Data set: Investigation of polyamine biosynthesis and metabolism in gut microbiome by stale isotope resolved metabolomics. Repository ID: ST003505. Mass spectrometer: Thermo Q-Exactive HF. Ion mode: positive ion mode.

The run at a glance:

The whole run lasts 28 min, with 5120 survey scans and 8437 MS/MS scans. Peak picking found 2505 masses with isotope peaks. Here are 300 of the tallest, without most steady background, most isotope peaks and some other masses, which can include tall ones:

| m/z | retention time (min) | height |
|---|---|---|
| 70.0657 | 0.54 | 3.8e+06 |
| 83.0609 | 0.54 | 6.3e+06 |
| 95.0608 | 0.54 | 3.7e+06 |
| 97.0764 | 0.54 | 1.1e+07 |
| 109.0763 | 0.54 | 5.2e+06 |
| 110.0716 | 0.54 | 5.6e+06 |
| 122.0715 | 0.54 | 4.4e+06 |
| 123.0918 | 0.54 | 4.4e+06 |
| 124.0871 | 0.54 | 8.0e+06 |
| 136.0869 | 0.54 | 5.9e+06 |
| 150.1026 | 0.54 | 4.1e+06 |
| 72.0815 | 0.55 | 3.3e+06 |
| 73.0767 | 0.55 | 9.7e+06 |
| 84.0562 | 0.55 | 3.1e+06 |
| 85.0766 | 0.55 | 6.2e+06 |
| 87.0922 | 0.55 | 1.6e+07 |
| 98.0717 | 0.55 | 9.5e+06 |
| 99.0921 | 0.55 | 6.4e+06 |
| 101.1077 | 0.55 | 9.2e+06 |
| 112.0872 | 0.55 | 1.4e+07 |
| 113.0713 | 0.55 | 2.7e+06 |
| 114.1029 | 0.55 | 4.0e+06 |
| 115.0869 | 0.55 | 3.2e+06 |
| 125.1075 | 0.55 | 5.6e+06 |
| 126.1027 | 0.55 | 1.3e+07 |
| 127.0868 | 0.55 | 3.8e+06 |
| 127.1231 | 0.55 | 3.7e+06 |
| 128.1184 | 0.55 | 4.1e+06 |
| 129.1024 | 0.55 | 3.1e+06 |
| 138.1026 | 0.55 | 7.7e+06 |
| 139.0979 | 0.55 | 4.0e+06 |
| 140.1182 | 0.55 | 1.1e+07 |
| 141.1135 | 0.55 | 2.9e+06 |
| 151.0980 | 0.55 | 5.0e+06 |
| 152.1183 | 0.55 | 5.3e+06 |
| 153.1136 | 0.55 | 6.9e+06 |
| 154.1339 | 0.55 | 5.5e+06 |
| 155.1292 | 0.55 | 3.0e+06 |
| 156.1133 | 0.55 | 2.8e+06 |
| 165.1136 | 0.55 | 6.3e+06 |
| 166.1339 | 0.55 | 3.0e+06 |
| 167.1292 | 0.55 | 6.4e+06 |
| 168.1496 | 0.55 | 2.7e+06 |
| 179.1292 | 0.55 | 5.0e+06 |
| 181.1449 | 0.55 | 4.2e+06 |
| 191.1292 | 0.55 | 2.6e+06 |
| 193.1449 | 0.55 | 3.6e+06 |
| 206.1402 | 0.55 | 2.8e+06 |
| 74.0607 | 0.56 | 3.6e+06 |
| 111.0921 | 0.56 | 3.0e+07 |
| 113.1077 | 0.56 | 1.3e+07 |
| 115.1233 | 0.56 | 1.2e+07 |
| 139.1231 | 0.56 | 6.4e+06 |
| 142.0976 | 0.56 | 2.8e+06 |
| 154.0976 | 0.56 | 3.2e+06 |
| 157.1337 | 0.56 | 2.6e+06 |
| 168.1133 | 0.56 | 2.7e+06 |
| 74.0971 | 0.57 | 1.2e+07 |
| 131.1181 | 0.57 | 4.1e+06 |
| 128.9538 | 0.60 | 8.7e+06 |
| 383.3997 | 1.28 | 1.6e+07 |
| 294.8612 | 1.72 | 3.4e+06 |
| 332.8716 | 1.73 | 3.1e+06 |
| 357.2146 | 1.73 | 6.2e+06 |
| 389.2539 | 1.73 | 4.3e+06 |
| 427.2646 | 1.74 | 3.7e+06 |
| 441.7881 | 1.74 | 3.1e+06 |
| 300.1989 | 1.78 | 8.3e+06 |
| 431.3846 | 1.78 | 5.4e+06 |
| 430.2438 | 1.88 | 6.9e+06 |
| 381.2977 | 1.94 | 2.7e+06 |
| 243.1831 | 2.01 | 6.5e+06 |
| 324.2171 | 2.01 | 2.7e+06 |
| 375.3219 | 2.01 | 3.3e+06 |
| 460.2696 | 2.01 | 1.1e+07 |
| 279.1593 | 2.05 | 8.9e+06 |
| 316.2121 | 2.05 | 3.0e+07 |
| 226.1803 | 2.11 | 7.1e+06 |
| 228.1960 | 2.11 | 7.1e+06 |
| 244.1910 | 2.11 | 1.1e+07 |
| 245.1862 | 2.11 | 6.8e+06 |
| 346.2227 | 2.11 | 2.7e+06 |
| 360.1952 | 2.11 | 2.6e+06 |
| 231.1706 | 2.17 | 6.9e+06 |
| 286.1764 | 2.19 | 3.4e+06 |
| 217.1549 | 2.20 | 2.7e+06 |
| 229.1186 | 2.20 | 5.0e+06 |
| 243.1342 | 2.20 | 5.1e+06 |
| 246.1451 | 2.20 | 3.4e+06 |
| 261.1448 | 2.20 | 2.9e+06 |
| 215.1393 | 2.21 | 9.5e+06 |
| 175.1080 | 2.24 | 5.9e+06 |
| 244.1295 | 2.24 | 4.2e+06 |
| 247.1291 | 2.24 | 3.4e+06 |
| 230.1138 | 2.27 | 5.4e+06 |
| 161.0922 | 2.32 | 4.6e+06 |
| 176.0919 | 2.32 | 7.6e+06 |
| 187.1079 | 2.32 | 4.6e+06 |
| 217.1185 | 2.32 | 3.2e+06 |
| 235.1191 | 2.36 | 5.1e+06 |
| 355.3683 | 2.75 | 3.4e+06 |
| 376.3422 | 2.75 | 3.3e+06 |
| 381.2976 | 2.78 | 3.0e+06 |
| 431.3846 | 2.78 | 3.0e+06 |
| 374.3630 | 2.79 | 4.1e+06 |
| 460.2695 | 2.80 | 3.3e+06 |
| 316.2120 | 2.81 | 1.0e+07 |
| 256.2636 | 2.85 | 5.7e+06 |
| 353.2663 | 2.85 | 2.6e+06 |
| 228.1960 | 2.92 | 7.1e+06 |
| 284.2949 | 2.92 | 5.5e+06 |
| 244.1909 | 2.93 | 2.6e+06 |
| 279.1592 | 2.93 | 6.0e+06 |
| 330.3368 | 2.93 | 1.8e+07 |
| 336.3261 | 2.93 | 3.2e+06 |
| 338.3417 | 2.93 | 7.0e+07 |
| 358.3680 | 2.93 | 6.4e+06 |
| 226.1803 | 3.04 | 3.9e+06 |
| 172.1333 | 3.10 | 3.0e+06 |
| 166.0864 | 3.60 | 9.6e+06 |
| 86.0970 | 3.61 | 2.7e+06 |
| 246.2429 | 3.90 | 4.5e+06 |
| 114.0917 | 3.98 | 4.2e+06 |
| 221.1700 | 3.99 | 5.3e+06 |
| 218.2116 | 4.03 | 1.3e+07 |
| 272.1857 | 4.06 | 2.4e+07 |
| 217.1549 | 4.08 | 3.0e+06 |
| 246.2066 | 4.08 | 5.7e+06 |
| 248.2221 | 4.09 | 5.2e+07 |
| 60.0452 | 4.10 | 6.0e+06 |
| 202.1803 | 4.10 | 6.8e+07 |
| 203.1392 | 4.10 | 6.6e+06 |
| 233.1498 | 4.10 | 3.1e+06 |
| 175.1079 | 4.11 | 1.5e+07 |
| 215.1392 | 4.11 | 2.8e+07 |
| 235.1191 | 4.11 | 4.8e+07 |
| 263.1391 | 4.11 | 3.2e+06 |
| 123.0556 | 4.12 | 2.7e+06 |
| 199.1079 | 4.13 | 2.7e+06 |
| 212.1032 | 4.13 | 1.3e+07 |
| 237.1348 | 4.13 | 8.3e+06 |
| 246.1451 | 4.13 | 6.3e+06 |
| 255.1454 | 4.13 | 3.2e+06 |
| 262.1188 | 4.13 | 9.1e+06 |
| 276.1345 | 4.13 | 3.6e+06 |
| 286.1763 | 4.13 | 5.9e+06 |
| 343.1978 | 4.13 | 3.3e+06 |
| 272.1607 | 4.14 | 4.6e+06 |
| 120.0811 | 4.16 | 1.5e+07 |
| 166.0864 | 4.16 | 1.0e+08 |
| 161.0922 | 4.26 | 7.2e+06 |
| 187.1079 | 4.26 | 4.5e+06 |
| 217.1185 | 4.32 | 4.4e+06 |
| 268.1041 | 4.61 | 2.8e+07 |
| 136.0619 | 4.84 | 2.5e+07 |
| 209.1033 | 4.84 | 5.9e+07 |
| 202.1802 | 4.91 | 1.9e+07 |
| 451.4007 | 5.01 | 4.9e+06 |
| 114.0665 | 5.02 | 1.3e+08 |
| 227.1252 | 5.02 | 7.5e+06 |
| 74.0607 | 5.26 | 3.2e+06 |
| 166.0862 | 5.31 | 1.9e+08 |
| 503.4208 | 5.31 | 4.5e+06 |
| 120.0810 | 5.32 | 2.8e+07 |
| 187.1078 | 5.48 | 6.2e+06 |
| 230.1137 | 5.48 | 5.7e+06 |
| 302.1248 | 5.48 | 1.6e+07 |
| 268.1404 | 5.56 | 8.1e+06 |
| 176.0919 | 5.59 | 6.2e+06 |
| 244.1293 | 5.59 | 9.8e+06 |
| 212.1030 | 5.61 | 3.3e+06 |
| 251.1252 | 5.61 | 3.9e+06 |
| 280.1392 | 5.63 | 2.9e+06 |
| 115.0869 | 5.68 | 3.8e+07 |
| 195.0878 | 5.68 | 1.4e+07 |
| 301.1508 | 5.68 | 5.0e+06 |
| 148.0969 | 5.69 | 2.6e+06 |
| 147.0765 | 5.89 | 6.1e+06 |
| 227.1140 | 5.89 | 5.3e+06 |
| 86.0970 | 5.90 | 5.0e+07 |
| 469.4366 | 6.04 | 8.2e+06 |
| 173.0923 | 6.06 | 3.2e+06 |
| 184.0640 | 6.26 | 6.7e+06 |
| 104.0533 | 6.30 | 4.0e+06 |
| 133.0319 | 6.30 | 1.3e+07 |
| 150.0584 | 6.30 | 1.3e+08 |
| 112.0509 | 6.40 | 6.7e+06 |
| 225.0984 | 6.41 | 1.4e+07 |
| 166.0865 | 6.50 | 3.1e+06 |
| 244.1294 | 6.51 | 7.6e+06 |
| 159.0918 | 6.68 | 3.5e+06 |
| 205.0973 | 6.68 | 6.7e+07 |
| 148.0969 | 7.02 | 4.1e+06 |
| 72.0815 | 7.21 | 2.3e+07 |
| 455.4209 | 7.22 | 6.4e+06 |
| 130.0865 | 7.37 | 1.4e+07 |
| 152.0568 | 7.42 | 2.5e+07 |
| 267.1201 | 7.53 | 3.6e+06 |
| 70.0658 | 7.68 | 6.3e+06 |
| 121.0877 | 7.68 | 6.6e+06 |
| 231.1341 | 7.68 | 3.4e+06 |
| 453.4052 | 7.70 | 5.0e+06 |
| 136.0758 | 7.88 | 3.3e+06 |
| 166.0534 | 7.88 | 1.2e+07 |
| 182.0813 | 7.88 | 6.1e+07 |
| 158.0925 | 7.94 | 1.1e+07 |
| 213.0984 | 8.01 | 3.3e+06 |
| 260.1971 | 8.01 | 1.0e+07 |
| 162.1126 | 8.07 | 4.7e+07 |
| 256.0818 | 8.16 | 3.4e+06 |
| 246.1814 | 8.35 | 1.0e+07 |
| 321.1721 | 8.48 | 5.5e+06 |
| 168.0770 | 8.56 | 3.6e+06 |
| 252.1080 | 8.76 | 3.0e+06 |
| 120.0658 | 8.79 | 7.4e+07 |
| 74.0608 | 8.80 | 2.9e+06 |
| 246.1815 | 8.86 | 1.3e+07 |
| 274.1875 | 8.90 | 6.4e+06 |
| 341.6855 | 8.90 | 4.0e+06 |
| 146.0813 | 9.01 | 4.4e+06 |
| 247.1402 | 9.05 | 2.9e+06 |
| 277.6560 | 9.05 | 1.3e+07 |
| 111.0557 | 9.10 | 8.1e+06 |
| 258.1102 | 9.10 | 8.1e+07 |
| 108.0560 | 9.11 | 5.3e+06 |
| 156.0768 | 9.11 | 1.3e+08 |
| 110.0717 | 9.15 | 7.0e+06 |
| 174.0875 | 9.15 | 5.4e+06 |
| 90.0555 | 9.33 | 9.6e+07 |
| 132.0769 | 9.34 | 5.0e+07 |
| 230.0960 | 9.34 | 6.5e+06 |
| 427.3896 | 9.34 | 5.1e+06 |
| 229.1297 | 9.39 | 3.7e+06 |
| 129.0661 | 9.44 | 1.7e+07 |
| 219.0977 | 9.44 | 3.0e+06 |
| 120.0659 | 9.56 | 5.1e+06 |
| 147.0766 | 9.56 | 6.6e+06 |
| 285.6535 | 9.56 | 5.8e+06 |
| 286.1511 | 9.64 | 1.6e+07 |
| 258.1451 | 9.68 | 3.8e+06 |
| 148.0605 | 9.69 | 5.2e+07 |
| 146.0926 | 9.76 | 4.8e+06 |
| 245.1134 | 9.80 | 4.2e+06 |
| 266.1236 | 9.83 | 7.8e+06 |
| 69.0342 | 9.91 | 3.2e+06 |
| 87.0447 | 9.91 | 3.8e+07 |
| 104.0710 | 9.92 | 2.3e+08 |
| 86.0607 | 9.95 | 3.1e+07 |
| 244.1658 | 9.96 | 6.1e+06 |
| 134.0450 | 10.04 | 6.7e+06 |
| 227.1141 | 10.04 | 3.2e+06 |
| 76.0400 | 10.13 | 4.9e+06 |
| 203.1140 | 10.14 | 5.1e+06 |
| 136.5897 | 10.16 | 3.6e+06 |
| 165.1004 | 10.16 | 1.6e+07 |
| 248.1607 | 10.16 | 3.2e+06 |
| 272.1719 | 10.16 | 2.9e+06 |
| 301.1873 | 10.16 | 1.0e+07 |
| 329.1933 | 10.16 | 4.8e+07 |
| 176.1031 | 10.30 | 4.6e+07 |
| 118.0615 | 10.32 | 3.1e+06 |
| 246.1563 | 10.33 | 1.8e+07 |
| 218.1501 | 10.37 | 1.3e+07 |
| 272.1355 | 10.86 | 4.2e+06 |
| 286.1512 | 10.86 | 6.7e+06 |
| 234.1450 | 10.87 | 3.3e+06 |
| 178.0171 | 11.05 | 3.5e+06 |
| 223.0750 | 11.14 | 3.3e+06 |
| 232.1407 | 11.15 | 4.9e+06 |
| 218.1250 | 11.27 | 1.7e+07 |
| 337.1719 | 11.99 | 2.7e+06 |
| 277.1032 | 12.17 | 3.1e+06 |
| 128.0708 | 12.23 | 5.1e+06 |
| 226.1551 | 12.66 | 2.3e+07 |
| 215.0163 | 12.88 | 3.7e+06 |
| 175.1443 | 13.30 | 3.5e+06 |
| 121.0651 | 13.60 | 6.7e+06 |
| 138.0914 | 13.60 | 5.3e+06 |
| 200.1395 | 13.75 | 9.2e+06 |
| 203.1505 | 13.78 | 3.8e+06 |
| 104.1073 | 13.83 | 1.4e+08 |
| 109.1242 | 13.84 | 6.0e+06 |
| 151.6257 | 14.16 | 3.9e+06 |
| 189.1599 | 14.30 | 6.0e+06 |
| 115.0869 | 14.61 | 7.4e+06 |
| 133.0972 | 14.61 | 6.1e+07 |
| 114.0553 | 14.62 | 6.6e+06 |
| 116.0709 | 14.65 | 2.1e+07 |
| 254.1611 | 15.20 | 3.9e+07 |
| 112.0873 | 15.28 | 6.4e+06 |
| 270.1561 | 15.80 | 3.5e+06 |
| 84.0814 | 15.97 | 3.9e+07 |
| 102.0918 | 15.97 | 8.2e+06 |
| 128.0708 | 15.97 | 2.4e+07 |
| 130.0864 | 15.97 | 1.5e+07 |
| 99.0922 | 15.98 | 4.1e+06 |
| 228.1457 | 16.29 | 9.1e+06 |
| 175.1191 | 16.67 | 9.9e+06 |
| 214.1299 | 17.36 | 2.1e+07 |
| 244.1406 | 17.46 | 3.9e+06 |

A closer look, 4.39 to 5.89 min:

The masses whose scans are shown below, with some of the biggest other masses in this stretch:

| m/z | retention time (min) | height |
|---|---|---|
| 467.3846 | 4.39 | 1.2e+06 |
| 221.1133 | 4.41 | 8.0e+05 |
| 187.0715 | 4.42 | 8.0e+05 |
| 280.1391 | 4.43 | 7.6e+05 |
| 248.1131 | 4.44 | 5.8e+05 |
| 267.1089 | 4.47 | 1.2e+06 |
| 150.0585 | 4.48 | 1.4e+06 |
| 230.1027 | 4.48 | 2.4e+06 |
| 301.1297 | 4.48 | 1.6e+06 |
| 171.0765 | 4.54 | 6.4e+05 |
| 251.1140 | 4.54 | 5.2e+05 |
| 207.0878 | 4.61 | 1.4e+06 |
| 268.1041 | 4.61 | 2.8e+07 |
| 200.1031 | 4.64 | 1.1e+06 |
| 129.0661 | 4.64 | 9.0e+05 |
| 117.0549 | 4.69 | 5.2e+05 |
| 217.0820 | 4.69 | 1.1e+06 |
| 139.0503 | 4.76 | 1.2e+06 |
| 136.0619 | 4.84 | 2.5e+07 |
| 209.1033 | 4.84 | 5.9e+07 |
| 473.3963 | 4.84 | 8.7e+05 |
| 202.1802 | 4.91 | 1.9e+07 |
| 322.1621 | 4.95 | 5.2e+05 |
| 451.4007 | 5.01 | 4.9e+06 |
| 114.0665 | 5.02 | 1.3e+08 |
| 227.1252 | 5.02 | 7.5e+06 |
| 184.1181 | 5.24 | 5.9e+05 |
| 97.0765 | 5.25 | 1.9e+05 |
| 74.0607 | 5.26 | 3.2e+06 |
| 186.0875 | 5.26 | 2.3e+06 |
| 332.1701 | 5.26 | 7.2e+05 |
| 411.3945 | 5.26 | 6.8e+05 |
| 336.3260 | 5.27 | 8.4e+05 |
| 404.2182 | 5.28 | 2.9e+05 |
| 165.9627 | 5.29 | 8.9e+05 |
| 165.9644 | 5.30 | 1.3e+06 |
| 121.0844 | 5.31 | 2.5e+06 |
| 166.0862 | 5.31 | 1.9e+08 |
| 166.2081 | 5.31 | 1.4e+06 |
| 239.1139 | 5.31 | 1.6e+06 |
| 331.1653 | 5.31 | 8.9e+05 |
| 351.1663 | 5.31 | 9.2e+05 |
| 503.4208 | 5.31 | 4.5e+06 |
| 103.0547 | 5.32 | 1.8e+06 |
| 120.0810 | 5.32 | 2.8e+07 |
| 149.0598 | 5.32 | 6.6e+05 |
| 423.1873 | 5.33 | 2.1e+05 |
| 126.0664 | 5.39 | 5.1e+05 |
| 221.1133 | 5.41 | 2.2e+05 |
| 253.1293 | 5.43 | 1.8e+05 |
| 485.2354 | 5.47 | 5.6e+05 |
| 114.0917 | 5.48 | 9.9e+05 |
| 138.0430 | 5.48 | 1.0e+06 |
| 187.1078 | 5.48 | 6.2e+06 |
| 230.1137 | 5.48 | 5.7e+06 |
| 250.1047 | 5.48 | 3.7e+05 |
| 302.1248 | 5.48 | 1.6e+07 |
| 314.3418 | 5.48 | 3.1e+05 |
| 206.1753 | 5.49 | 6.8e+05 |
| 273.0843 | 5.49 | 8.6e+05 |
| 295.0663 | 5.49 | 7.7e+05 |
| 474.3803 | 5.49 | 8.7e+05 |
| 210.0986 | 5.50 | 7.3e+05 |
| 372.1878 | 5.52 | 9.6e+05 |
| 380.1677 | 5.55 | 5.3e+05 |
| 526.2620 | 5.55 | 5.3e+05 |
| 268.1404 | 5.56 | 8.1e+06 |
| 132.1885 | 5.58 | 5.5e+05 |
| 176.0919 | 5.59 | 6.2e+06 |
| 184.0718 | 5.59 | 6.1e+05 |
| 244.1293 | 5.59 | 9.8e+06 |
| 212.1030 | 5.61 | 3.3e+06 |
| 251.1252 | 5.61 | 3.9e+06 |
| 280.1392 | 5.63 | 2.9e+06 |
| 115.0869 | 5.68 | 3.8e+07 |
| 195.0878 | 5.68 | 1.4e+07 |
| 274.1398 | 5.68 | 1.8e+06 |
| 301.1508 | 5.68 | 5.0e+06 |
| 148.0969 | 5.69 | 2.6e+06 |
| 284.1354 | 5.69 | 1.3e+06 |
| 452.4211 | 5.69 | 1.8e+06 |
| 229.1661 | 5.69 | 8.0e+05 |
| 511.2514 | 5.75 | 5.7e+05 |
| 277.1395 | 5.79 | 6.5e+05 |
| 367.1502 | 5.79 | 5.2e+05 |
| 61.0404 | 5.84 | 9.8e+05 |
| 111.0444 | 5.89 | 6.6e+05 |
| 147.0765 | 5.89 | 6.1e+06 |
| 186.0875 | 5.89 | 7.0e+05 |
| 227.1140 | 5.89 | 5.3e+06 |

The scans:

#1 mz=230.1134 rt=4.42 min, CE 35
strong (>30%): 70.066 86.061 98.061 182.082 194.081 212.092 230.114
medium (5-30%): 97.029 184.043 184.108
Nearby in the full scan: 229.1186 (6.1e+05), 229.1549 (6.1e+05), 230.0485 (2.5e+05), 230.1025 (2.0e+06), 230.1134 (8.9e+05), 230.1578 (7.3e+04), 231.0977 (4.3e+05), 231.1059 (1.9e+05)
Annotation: The ion is C9H16N3O4+. Confidence 0.96. The spectrum may be mixed.
Assigned peaks:
- 230.114: precursor
- 184.108: C8H14N3O2+ (loss of CH2O2)
- 98.061: C5H8NO+
- 97.029: C5H5O2+
- 86.061: C4H8NO+
- 70.066: C4H8N+

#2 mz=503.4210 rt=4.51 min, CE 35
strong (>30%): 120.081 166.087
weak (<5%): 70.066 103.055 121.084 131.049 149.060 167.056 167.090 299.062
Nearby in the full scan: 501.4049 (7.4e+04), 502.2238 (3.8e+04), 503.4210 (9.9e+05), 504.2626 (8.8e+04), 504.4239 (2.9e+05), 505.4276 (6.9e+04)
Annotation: C31H55N2O3+; most likely C31H51NO3 as [M+NH4]+. No structure assigned. Confidence 0.93. Likely class: Carboxylic acids and derivatives.
Assigned peaks:
- 166.087: C9H12NO2+
- 120.081: C8H10N+

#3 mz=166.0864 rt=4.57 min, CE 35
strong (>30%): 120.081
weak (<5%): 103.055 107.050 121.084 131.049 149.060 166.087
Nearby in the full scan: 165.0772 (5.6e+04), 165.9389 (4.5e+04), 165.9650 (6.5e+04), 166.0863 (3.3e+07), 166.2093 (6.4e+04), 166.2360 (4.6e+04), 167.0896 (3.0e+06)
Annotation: [M+H]+, C9H11NO2, NC(Cc1ccccc1)C(=O)O, Phenylalanine [level 2]. Compound class: Carboxylic acids and derivatives.
Assigned peaks:
- 166.087: precursor
- 149.060: C9H9O2+ (loss of NH3)
- 131.049: C9H7O+ (loss of H2O + NH3)
- 120.081: C8H10N+ (loss of CH2O2)
- 107.050: C7H7O+ (loss of C2H5NO)
- 103.055: C8H7+ (loss of CH5NO2)

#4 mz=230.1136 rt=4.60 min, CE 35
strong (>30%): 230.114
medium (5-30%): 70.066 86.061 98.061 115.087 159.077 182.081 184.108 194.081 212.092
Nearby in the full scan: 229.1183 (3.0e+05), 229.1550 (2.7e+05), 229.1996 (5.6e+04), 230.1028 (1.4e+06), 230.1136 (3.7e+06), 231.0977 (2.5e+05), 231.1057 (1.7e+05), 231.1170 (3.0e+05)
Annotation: The ion is C9H16N3O4+. Confidence 0.96.
Assigned peaks:
- 230.114: precursor
- 184.108: C8H14N3O2+ (loss of CH2O2)
- 159.077: C6H11N2O3+ (loss of C3H5NO)
- 115.087: C5H11N2O+
- 98.061: C5H8NO+
- 86.061: C4H8NO+
- 70.066: C4H8N+

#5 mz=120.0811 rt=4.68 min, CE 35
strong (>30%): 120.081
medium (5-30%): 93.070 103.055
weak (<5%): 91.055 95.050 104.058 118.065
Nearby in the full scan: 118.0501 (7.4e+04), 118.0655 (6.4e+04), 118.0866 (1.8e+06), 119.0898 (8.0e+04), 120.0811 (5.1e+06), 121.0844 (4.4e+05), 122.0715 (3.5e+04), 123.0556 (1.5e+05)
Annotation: Comes out with scan 3, which has this ion among its fragments, so it may be a piece broken off in the ion source. Without that clue: The ion is C8H10N+. Possibly formed in the source. Confidence 1.00.
Assigned peaks:
- 120.081: precursor
- 103.055: C8H7+ (loss of NH3)
- 93.070: C7H9+ (loss of HCN)
- 91.055: C7H7+ (loss of CH3N)

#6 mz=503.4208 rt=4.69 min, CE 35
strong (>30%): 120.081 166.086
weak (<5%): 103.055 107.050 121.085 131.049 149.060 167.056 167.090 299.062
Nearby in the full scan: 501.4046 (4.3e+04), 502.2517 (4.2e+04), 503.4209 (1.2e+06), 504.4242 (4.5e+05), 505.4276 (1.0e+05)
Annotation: C31H55N2O3+; most likely C31H51NO3 as [M+NH4]+. No structure assigned. Confidence 0.93. Likely class: Carboxylic acids and derivatives.
Assigned peaks:
- 166.086: C9H12NO2+
- 120.081: C8H10N+

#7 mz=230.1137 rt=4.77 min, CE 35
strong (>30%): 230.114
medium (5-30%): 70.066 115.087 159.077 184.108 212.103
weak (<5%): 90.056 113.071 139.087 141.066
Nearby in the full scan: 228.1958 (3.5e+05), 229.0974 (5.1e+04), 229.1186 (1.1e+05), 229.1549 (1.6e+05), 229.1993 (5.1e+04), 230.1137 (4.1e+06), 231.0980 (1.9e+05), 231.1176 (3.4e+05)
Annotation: The ion is C9H16N3O4+. Confidence 0.99. Likely class: Carboxylic acids and derivatives.
Assigned peaks:
- 230.114: precursor
- 212.103: C9H14N3O3+ (loss of H2O)
- 184.108: C8H14N3O2+ (loss of CH2O2)
- 159.077: C6H11N2O3+ (loss of C3H5NO)
- 141.066: C6H9N2O2+ (loss of C3H7NO2)
- 139.087: C7H11N2O+ (loss of C2H5NO3)
- 115.087: C5H11N2O+
- 113.071: C5H9N2O+
- 90.056: C3H8NO2+
- 70.066: C4H8N+

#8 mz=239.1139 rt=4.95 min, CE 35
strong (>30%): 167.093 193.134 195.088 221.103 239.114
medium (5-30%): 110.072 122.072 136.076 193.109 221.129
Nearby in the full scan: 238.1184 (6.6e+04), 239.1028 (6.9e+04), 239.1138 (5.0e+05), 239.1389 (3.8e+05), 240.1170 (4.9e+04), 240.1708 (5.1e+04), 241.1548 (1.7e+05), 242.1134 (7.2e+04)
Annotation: The ion is C10H15N4O3+. Confidence 0.98. Likely class: Carboxylic acids and derivatives.
Assigned peaks:
- 239.114: precursor
- 221.103: C10H13N4O2+ (loss of H2O)
- 195.088: C8H11N4O2+ (loss of C2H4O)
- 193.109: C9H13N4O+ (loss of CH2O2)
- 167.093: C7H11N4O+ (loss of C3H4O2)
- 136.076: C8H10NO+
- 122.072: C6H8N3+
- 110.072: C5H8N3+

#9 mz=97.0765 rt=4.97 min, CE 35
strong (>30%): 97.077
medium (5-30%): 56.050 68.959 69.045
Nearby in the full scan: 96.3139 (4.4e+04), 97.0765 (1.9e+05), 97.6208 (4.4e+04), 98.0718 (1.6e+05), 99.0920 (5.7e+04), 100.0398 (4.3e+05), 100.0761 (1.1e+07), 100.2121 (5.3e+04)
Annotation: Best ion formula, uncertain: C5H9N2+. Confidence 0.54.
Structure candidates for C5H8N2 [M+H]+, most likely first:
- 1,2-Dimethylimidazole, Cc1nccn1C 0.15
- something else 0.85
Assigned peaks:
- 97.077: precursor
- 69.045: C3H5N2+ (loss of C2H4)
- 56.050: C3H6N+ (loss of C2H3N)

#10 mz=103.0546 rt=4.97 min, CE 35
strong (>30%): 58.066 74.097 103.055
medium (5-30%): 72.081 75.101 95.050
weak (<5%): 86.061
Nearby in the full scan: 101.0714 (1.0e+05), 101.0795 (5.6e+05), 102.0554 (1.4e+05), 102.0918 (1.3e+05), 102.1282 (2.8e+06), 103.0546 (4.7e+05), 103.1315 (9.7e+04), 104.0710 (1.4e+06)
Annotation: No annotation.

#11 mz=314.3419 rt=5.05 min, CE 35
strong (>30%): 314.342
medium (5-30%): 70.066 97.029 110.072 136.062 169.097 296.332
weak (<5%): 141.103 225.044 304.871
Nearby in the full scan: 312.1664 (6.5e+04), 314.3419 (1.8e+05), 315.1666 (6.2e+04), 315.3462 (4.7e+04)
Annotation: Best ion formula, uncertain: C20H44NO+.

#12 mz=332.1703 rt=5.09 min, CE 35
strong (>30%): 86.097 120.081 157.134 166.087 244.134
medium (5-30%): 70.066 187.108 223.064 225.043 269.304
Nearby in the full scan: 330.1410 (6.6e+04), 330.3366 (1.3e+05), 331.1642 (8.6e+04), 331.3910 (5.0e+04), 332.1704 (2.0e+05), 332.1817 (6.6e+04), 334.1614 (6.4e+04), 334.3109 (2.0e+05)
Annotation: Best ion formula, uncertain: C15H26NO7+. This spectrum alone may not be enough to confirm it. Confidence 0.62.
Assigned peaks:
- 166.087: C9H12NO2+
- 120.081: C8H10N+
- 86.097: C5H12N+
- 70.066: C4H8N+

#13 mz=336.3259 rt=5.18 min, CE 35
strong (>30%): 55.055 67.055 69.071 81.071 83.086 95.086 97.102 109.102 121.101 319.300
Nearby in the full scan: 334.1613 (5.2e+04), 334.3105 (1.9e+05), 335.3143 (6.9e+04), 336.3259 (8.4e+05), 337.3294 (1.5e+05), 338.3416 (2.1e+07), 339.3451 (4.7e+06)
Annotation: Tentatively the lipid FA 22:2 amide (C22H41NO, [M+H]+). Confidence 0.91.
Assigned peaks:
- 319.300: C22H39O+ (loss of NH3)
- 121.101: C9H13+
- 109.102: C8H13+
- 97.102: C7H13+
- 95.086: C7H11+
- 83.086: C6H11+
- 81.071: C6H9+
- 69.071: C5H9+
- 67.055: C5H7+
- 55.055: C4H7+

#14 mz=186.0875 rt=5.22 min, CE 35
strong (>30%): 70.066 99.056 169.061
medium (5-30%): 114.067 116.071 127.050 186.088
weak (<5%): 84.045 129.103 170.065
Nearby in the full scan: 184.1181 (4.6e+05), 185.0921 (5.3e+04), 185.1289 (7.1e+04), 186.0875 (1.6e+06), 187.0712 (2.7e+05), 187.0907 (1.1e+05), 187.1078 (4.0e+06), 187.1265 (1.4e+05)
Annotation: The ion is C7H12N3O3+. Confidence 1.00.
Structure candidates for C7H11N3O3 [M+H]+, most likely first:
- 2-(5-methyl-3,6-dioxopiperazin-2-yl)acetamide, CC1NC(=O)C(CC(N)=O)NC1=O 0.13
- something else 0.87
Assigned peaks:
- 186.088: precursor
- 169.061: C7H9N2O3+ (loss of NH3)
- 127.050: C5H7N2O2+ (loss of C2H5NO)
- 116.071: C5H10NO2+ (loss of C2H2N2O)
- 114.067: C4H8N3O+ (loss of C3H4O2)
- 99.056: C4H7N2O+ (loss of C3H5NO2)
- 84.045: C4H6NO+
- 70.066: C4H8N+

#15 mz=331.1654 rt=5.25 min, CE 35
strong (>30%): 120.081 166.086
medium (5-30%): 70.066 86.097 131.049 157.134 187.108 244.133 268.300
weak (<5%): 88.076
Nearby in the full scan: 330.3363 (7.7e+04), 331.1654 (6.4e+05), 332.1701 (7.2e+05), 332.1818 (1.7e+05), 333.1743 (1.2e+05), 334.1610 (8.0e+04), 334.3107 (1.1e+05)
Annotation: This mass peaks at the same time as that of scan 3, and the two masses fit one molecule, C9H11NO2, as [M+H]+ there and [2M+H]+ here. Without that clue: The ion at 166.086 would be the monomer if this is a proton-bound dimer. By mass alone: 157.134 C8H17N2O+, 131.049 C9H7O+, 120.081 C8H10N+, 86.097 C5H12N+, 70.066 C4H8N+. Often a marker: 120.081 (phenylalanine immonium), 70.066 (proline immonium); isomers are possible.

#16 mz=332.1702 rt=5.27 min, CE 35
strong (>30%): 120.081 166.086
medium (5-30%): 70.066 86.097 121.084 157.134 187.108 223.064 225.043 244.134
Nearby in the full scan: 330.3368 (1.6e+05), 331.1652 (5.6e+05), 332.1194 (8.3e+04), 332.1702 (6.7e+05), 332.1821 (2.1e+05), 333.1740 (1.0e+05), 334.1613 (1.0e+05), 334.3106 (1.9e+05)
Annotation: Tentative formulas, best first: C15H26NO7+ 0.76. By mass alone: 120.081 C8H10N+, 86.097 C5H12N+, 70.066 C4H8N+. Often a marker: 120.081 (phenylalanine immonium), 86.097 (leucine or isoleucine immonium); isomers are possible.

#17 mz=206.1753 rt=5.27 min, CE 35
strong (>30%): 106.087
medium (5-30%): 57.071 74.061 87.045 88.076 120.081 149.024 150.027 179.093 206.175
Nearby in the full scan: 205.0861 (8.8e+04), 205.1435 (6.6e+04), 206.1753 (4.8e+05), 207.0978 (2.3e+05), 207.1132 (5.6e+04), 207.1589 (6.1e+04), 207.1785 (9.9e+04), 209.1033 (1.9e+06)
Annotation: C10H24NO3+; most likely C10H23NO3 as [M+H]+. No structure assigned. Confidence 0.71.
Structure candidates for C10H23NO3 [M+H]+, most likely first:
- 1-[bis(2-hydroxyethyl)amino]hexan-1-ol, CCCCCC(O)N(CCO)CCO 0.18
- 2-[bis(2-hydroxyethyl)amino]-2-ethylbutan-1-ol, CCC(CC)(CO)N(CCO)CCO 0.17
- something else 0.65
Assigned peaks:
- 206.175: precursor
- 106.087: C4H12NO2+
- 88.076: C4H10NO+
- 87.045: C4H7O2+
- 74.061: C3H8NO+
- 57.071: C4H9+

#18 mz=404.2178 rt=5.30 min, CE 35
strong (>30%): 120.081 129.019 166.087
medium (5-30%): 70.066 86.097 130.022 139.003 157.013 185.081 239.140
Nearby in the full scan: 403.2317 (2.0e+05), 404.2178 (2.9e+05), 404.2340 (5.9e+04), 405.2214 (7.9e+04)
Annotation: Tentative formulas, best first: C21H30N3O5+ 0.85. The first would be C21H29N3O5 as [M+H]+. If C21H30N3O5+: fragment formulas: 239.140 C12H19N2O3+, 185.081 C9H13O4+, 166.087 C9H12NO2+, 157.013 C6H5O5+, 129.019 C5H5O4+, 120.081 C8H10N+, 86.097 C5H12N+, 70.066 C4H8N+.

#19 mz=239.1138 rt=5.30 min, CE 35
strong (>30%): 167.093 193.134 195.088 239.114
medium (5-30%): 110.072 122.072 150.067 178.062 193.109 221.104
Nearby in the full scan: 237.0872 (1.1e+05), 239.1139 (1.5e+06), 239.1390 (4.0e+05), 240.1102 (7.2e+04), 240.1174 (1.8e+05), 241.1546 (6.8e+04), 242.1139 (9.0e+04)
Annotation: The ion is C10H15N4O3+. Confidence 0.98. Likely class: Carboxylic acids and derivatives.
Assigned peaks:
- 239.114: precursor
- 221.104: C10H13N4O2+ (loss of H2O)
- 195.088: C8H11N4O2+ (loss of C2H4O)
- 193.109: C9H13N4O+ (loss of CH2O2)
- 178.062: C8H8N3O2+ (loss of C2H7NO)
- 167.093: C7H11N4O+ (loss of C3H4O2)
- 150.067: C7H8N3O+ (loss of C3H7NO2)
- 122.072: C6H8N3+
- 110.072: C5H8N3+

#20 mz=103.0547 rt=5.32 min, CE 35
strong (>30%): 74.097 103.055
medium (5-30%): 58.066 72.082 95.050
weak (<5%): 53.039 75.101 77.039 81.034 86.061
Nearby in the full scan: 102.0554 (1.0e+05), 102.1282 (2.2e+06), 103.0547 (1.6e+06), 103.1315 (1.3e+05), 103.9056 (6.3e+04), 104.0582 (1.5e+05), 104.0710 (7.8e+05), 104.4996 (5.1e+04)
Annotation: The ion is C8H7+. Possibly formed in the source.

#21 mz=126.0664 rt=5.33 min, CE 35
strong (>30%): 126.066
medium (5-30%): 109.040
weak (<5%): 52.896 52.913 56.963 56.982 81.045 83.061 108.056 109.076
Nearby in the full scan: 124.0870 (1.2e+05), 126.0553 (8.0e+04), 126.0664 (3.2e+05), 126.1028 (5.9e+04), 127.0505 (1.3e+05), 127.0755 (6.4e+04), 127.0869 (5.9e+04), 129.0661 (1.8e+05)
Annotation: C5H8N3O+; most likely C5H7N3O as [M+H]+. No structure assigned.

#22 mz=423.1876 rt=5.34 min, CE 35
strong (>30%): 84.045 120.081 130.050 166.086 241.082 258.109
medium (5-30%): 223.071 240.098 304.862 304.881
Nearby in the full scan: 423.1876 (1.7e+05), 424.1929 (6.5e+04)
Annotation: C19H27N4O7+; most likely C19H26N4O7 as [M+H]+. No structure assigned. Confidence 0.97.
Assigned peaks:
- 258.109: C10H16N3O5+
- 241.082: C10H13N2O5+
- 240.098: C10H14N3O4+
- 223.071: C10H11N2O4+
- 166.086: C9H12NO2+
- 130.050: C5H8NO3+
- 120.081: C8H10N+
- 84.045: C4H6NO+

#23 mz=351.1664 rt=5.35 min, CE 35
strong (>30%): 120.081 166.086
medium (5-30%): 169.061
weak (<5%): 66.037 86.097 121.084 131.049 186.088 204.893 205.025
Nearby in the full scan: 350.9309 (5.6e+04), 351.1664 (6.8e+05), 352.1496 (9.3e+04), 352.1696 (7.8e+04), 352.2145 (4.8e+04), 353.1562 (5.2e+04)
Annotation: C16H23N4O5+; most likely C16H22N4O5 as [M+H]+. No structure assigned. Confidence 0.77.
Assigned peaks:
- 186.088: C7H12N3O3+
- 169.061: C7H9N2O3+
- 166.086: C9H12NO2+
- 131.049: C9H7O+
- 120.081: C8H10N+

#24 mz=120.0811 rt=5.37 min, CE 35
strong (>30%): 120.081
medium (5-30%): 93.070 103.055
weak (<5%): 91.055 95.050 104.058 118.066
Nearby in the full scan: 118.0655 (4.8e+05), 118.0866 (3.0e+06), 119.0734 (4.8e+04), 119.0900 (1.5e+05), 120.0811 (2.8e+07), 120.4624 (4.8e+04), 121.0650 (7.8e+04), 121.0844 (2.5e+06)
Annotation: This mass peaks at the same time as that of scan 3, whose fragments include this mass, so it may be a piece formed before the scan. Without that clue: The ion is C8H10N+. Possibly formed in the source. Confidence 1.00.
Assigned peaks:
- 120.081: precursor
- 103.055: C8H7+ (loss of NH3)
- 93.070: C7H9+ (loss of HCN)
- 91.055: C7H7+ (loss of CH3N)

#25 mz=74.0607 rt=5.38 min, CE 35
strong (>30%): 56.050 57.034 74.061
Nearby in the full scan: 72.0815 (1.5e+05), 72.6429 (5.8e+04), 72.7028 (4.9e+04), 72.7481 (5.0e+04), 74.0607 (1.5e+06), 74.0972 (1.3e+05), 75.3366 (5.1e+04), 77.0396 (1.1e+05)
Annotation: Best ion formula, uncertain: C3H8NO+. Confidence 0.89.
Structure candidates for C3H7NO [M+H]+, most likely first:
- 2-aminoprop-2-en-1-ol, C=C(N)CO 0.15
- N-Methylacetamide, CNC(C)=O 0.11
- Propanamide, CCC(N)=O 0.09
- 3-aminoprop-2-en-1-ol, NC=CCO 0.08
- Aminoacetone, CC(=O)CN 0.07
- something else 0.50
Assigned peaks:
- 74.061: precursor
- 57.034: C3H5O+ (loss of NH3)
- 56.050: C3H6N+ (loss of H2O)

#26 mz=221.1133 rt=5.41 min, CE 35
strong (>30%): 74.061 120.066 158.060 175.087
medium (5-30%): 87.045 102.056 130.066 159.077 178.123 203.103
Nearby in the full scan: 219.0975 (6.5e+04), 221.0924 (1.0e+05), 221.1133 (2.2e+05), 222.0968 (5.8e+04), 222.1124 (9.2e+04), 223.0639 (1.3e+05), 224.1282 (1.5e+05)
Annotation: Likely threonyl-threonine, CC(O)C(N)C(=O)NC(C(=O)O)C(C)O or a close isomer (C8H16N2O5, [M+H]+). Confidence 0.70. Likely class: Carboxylic acids and derivatives.
Assigned peaks:
- 203.103: C8H15N2O4+ (loss of H2O)
- 159.077: C6H11N2O3+ (loss of C2H6O2)
- 120.066: C4H10NO3+
- 102.056: C4H8NO2+
- 87.045: C4H7O2+
- 74.061: C3H8NO+

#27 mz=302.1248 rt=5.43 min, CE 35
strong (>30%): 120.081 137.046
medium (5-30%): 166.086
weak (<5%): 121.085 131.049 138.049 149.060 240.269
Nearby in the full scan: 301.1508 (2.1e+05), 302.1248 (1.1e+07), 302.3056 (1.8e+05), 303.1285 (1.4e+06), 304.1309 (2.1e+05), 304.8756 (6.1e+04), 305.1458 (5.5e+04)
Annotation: Formula only (level 4): C14H15N5O3, [M+H]+.
Assigned peaks:
- 166.086: C9H12NO2+
- 137.046: C5H5N4O+
- 120.081: C8H10N+

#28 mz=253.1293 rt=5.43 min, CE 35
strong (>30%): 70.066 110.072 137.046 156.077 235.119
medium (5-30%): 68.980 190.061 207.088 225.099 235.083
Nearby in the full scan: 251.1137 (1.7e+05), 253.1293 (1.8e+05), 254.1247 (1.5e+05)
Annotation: C11H17N4O3+; most likely C11H16N4O3 as [M+H]+. No structure assigned. Confidence 0.97. Likely class: Carboxylic acids and derivatives.
Structure candidates for C11H16N4O3 [M+H]+, most likely first:
- Pro-His, O=C(O)C(Cc1cnc[nH]1)NC(=O)C1CCCN1 0.38
- something else 0.62
Assigned peaks:
- 235.119: C11H15N4O2+ (loss of H2O)
- 225.099: C9H13N4O3+ (loss of C2H4)
- 207.088: C9H11N4O2+ (loss of C2H6O)
- 190.061: C9H8N3O2+
- 156.077: C6H10N3O2+ (loss of C5H7NO)
- 137.046: C5H5N4O+
- 110.072: C5H8N3+
- 70.066: C4H8N+

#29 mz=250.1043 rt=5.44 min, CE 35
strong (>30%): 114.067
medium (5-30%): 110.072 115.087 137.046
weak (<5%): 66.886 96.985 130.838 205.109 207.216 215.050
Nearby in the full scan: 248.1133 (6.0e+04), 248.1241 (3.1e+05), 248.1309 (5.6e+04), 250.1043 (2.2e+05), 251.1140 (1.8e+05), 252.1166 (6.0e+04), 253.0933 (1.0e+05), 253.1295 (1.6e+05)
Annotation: By mass alone: 137.046 C5H5N4O+, 115.087 C5H11N2O+, 114.067 C4H8N3O+, 110.072 C5H8N3+.

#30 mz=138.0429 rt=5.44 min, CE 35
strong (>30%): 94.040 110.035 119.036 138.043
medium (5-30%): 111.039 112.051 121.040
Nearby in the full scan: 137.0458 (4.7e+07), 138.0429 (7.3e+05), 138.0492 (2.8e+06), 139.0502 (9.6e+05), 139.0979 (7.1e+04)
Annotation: By mass alone: 110.035 C4H4N3O+, 94.040 C4H4N3+. The spectrum may be mixed.

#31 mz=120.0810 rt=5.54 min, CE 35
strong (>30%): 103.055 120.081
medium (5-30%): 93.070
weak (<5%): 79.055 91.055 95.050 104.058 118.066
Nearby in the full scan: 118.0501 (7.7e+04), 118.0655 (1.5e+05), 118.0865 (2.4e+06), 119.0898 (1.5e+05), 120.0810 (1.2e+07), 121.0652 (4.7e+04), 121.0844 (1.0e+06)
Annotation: This mass peaks at the same time as that of scan 3, which has this ion among its fragments, so it may be a piece formed before the scan. From this scan alone: The ion is C8H10N+. Possibly formed in the source. Confidence 1.00.
Assigned peaks:
- 120.081: precursor
- 103.055: C8H7+ (loss of NH3)
- 93.070: C7H9+ (loss of HCN)
- 91.055: C7H7+ (loss of CH3N)

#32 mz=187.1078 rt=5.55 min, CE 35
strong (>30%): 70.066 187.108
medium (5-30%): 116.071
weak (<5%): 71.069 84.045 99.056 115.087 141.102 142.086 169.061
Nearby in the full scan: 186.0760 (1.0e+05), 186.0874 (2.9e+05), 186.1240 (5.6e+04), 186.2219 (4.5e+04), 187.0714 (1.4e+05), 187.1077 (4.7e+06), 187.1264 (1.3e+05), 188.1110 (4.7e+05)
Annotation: The ion is C8H15N2O3+. Confidence 1.00. Likely class: Carboxylic acids and derivatives. Possibly formed in the source.
Assigned peaks:
- 187.108: precursor
- 116.071: C5H10NO2+ (loss of C3H5NO)
- 70.066: C4H8N+

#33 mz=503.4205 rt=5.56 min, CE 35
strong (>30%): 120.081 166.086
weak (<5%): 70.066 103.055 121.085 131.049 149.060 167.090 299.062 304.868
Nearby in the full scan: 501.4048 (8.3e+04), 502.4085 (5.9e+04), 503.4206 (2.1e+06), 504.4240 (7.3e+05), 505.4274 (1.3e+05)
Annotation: C31H55N2O3+; most likely C31H51NO3 as [M+NH4]+. No structure assigned. Confidence 0.93. Likely class: Carboxylic acids and derivatives.
Assigned peaks:
- 166.086: C9H12NO2+
- 120.081: C8H10N+

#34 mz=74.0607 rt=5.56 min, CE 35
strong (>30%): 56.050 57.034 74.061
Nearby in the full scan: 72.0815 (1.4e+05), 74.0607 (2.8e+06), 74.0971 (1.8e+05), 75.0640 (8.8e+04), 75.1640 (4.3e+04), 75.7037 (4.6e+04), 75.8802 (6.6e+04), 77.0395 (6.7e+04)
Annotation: Best ion formula, uncertain: C3H8NO+. Confidence 0.89.
Structure candidates for C3H7NO [M+H]+, most likely first:
- 2-aminoprop-2-en-1-ol, C=C(N)CO 0.15
- N-Methylacetamide, CNC(C)=O 0.11
- Propanamide, CCC(N)=O 0.09
- 3-aminoprop-2-en-1-ol, NC=CCO 0.08
- Aminoacetone, CC(=O)CN 0.07
- something else 0.50
Assigned peaks:
- 74.061: precursor
- 57.034: C3H5O+ (loss of NH3)
- 56.050: C3H6N+ (loss of H2O)

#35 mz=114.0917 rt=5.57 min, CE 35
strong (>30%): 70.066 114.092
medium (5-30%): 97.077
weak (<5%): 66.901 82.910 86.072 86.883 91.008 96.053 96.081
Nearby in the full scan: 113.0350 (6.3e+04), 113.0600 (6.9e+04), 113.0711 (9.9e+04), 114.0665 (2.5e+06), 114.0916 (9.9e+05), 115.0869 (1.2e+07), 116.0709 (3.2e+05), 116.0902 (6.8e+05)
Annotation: The ion is C6H12NO+. Confidence 0.98.
Assigned peaks:
- 114.092: precursor
- 70.066: C4H8N+ (loss of C2H4O)

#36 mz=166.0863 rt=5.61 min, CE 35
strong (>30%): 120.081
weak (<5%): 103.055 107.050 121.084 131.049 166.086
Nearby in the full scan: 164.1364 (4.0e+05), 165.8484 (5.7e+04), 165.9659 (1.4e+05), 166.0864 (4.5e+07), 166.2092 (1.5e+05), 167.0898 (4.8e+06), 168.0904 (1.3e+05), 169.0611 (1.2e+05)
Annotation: The ion is C9H12NO2+. Confidence 1.00. Likely class: Carboxylic acids and derivatives. Possibly formed in the source.
Assigned peaks:
- 166.086: precursor
- 120.081: C8H10N+ (loss of CH2O2)

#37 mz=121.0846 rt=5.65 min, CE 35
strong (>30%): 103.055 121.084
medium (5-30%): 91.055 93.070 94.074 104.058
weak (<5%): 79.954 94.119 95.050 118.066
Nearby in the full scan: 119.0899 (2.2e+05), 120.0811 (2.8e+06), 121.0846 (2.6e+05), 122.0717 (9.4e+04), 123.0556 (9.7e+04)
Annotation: No confident match or formula.

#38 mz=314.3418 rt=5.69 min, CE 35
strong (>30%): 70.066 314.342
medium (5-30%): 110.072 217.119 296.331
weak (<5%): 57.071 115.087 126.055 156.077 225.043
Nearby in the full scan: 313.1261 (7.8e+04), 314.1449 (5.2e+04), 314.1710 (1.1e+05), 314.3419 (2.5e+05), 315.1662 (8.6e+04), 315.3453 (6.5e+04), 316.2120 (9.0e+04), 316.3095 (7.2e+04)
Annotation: Best ion formula, uncertain: C20H44NO+.

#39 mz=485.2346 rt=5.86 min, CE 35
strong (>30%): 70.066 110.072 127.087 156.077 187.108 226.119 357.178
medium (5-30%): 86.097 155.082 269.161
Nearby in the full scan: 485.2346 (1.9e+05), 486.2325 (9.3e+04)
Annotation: C20H33N6O8+; most likely C20H32N6O8 as [M+H]+. No structure assigned. Confidence 0.89. Likely class: Polypeptides.
Assigned peaks:
- 357.178: C15H25N4O6+
- 187.108: C8H15N2O3+
- 156.077: C6H10N3O2+
- 155.082: C7H11N2O2+
- 127.087: C6H11N2O+
- 110.072: C5H8N3+
- 86.097: C5H12N+
- 70.066: C4H8N+

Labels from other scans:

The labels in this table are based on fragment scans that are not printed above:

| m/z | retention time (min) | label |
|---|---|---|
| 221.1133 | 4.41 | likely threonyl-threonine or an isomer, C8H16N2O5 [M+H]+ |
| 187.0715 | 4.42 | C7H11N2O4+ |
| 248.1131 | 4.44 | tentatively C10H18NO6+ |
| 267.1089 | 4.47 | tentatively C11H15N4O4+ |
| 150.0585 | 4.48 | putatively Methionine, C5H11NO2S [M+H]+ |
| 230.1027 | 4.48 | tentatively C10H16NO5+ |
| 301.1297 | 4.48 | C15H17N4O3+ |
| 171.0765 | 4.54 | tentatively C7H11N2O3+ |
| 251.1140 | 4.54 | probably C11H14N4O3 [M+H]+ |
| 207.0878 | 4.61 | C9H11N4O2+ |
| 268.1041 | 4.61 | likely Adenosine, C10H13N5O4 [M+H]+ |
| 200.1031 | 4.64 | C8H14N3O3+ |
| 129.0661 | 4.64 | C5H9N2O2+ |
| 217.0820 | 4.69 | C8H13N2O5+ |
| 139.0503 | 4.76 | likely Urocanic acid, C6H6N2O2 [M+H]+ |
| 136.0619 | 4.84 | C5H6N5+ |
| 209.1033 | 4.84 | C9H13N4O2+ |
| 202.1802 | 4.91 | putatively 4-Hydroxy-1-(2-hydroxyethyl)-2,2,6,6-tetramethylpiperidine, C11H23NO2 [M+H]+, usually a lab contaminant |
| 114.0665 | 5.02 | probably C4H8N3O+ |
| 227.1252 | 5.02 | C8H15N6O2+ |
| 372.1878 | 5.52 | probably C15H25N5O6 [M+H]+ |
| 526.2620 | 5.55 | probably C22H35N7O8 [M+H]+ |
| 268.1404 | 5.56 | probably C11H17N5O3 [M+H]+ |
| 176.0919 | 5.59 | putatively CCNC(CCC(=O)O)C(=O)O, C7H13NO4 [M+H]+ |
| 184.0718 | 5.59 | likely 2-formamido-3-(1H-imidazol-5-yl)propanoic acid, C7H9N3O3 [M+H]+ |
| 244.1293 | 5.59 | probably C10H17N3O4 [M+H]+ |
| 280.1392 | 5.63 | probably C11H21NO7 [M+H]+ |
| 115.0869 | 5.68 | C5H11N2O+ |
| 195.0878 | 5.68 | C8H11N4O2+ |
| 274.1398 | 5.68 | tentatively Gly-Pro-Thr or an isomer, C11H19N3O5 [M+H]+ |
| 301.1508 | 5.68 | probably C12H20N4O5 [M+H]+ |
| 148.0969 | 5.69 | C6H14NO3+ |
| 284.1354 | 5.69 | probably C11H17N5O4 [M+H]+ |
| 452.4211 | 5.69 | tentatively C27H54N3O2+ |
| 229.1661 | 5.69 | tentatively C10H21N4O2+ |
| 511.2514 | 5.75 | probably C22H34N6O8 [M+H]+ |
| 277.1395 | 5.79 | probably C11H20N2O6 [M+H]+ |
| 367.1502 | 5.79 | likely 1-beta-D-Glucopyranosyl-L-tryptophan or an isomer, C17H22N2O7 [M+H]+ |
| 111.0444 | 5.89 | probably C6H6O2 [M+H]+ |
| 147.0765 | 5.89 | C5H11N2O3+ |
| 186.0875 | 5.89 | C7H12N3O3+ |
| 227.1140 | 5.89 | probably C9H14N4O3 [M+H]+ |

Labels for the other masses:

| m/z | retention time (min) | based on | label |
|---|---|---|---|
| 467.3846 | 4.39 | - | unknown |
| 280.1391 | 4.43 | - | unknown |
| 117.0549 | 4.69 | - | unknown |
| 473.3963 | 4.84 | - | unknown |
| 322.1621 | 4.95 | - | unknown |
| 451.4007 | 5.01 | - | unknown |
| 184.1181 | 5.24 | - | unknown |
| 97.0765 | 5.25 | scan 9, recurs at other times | tentatively C5H9N2+ (perhaps background, or a peak's tail) |
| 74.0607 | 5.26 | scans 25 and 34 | tentatively C3H8NO+ |
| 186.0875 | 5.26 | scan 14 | C7H12N3O3+ |
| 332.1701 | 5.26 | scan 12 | tentatively C15H26NO7+ |
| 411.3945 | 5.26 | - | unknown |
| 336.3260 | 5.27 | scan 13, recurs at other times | tentatively FA 22:2 amide, C22H41NO [M+H]+, usually a lab contaminant (perhaps background, or a peak's tail) |
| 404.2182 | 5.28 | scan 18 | unknown |
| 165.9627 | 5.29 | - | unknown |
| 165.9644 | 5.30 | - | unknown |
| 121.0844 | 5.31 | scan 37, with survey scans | probably an isotope peak of 120.0810 |
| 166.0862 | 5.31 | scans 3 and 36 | putatively Phenylalanine, C9H11NO2 [M+H]+ |
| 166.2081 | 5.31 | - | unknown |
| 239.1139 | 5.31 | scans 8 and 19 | C10H15N4O3+ |
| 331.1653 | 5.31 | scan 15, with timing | probably [2M+H]+ of the molecule that gives 166.0862 (putatively Phenylalanine) |
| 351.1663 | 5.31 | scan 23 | probably C16H22N4O5 [M+H]+ |
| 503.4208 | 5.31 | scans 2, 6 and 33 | probably C31H51NO3 [M+NH4]+ |
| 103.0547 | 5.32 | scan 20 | probably C8H7+ |
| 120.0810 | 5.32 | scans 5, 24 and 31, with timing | C8H10N+, probably an in-source fragment of the molecule that gives 166.0862 (putatively Phenylalanine) |
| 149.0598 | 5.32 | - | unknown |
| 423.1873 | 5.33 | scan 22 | probably C19H26N4O7 [M+H]+ |
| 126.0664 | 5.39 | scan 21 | probably C5H7N3O [M+H]+ |
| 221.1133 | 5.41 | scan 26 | likely threonyl-threonine or an isomer, C8H16N2O5 [M+H]+ |
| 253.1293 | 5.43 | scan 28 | probably C11H16N4O3 [M+H]+ |
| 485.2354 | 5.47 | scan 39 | probably C20H32N6O8 [M+H]+ |
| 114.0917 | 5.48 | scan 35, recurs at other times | C6H12NO+ (perhaps background, or a peak's tail) |
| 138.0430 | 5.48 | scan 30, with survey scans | probably an isotope peak of 137.0459 |
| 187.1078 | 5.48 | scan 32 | C8H15N2O3+ |
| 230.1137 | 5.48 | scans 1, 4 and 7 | C9H16N3O4+ (the spectrum may be mixed) |
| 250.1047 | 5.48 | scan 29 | unknown |
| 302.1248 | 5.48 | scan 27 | probably C14H15N5O3 [M+H]+ |
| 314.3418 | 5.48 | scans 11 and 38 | tentatively C20H44NO+ |
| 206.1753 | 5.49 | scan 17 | probably C10H23NO3 [M+H]+ |
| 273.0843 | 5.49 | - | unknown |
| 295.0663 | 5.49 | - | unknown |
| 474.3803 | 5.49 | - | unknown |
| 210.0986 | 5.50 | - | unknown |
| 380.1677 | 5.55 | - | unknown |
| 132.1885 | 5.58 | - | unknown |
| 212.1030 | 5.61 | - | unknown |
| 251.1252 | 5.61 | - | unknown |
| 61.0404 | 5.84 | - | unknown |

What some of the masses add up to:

- At 5.31 min, 3 masses probably come from one molecule, putatively Phenylalanine (C9H11NO2): 166.0862 [M+H]+, 331.1653 [2M+H]+ and 120.0810 fragment.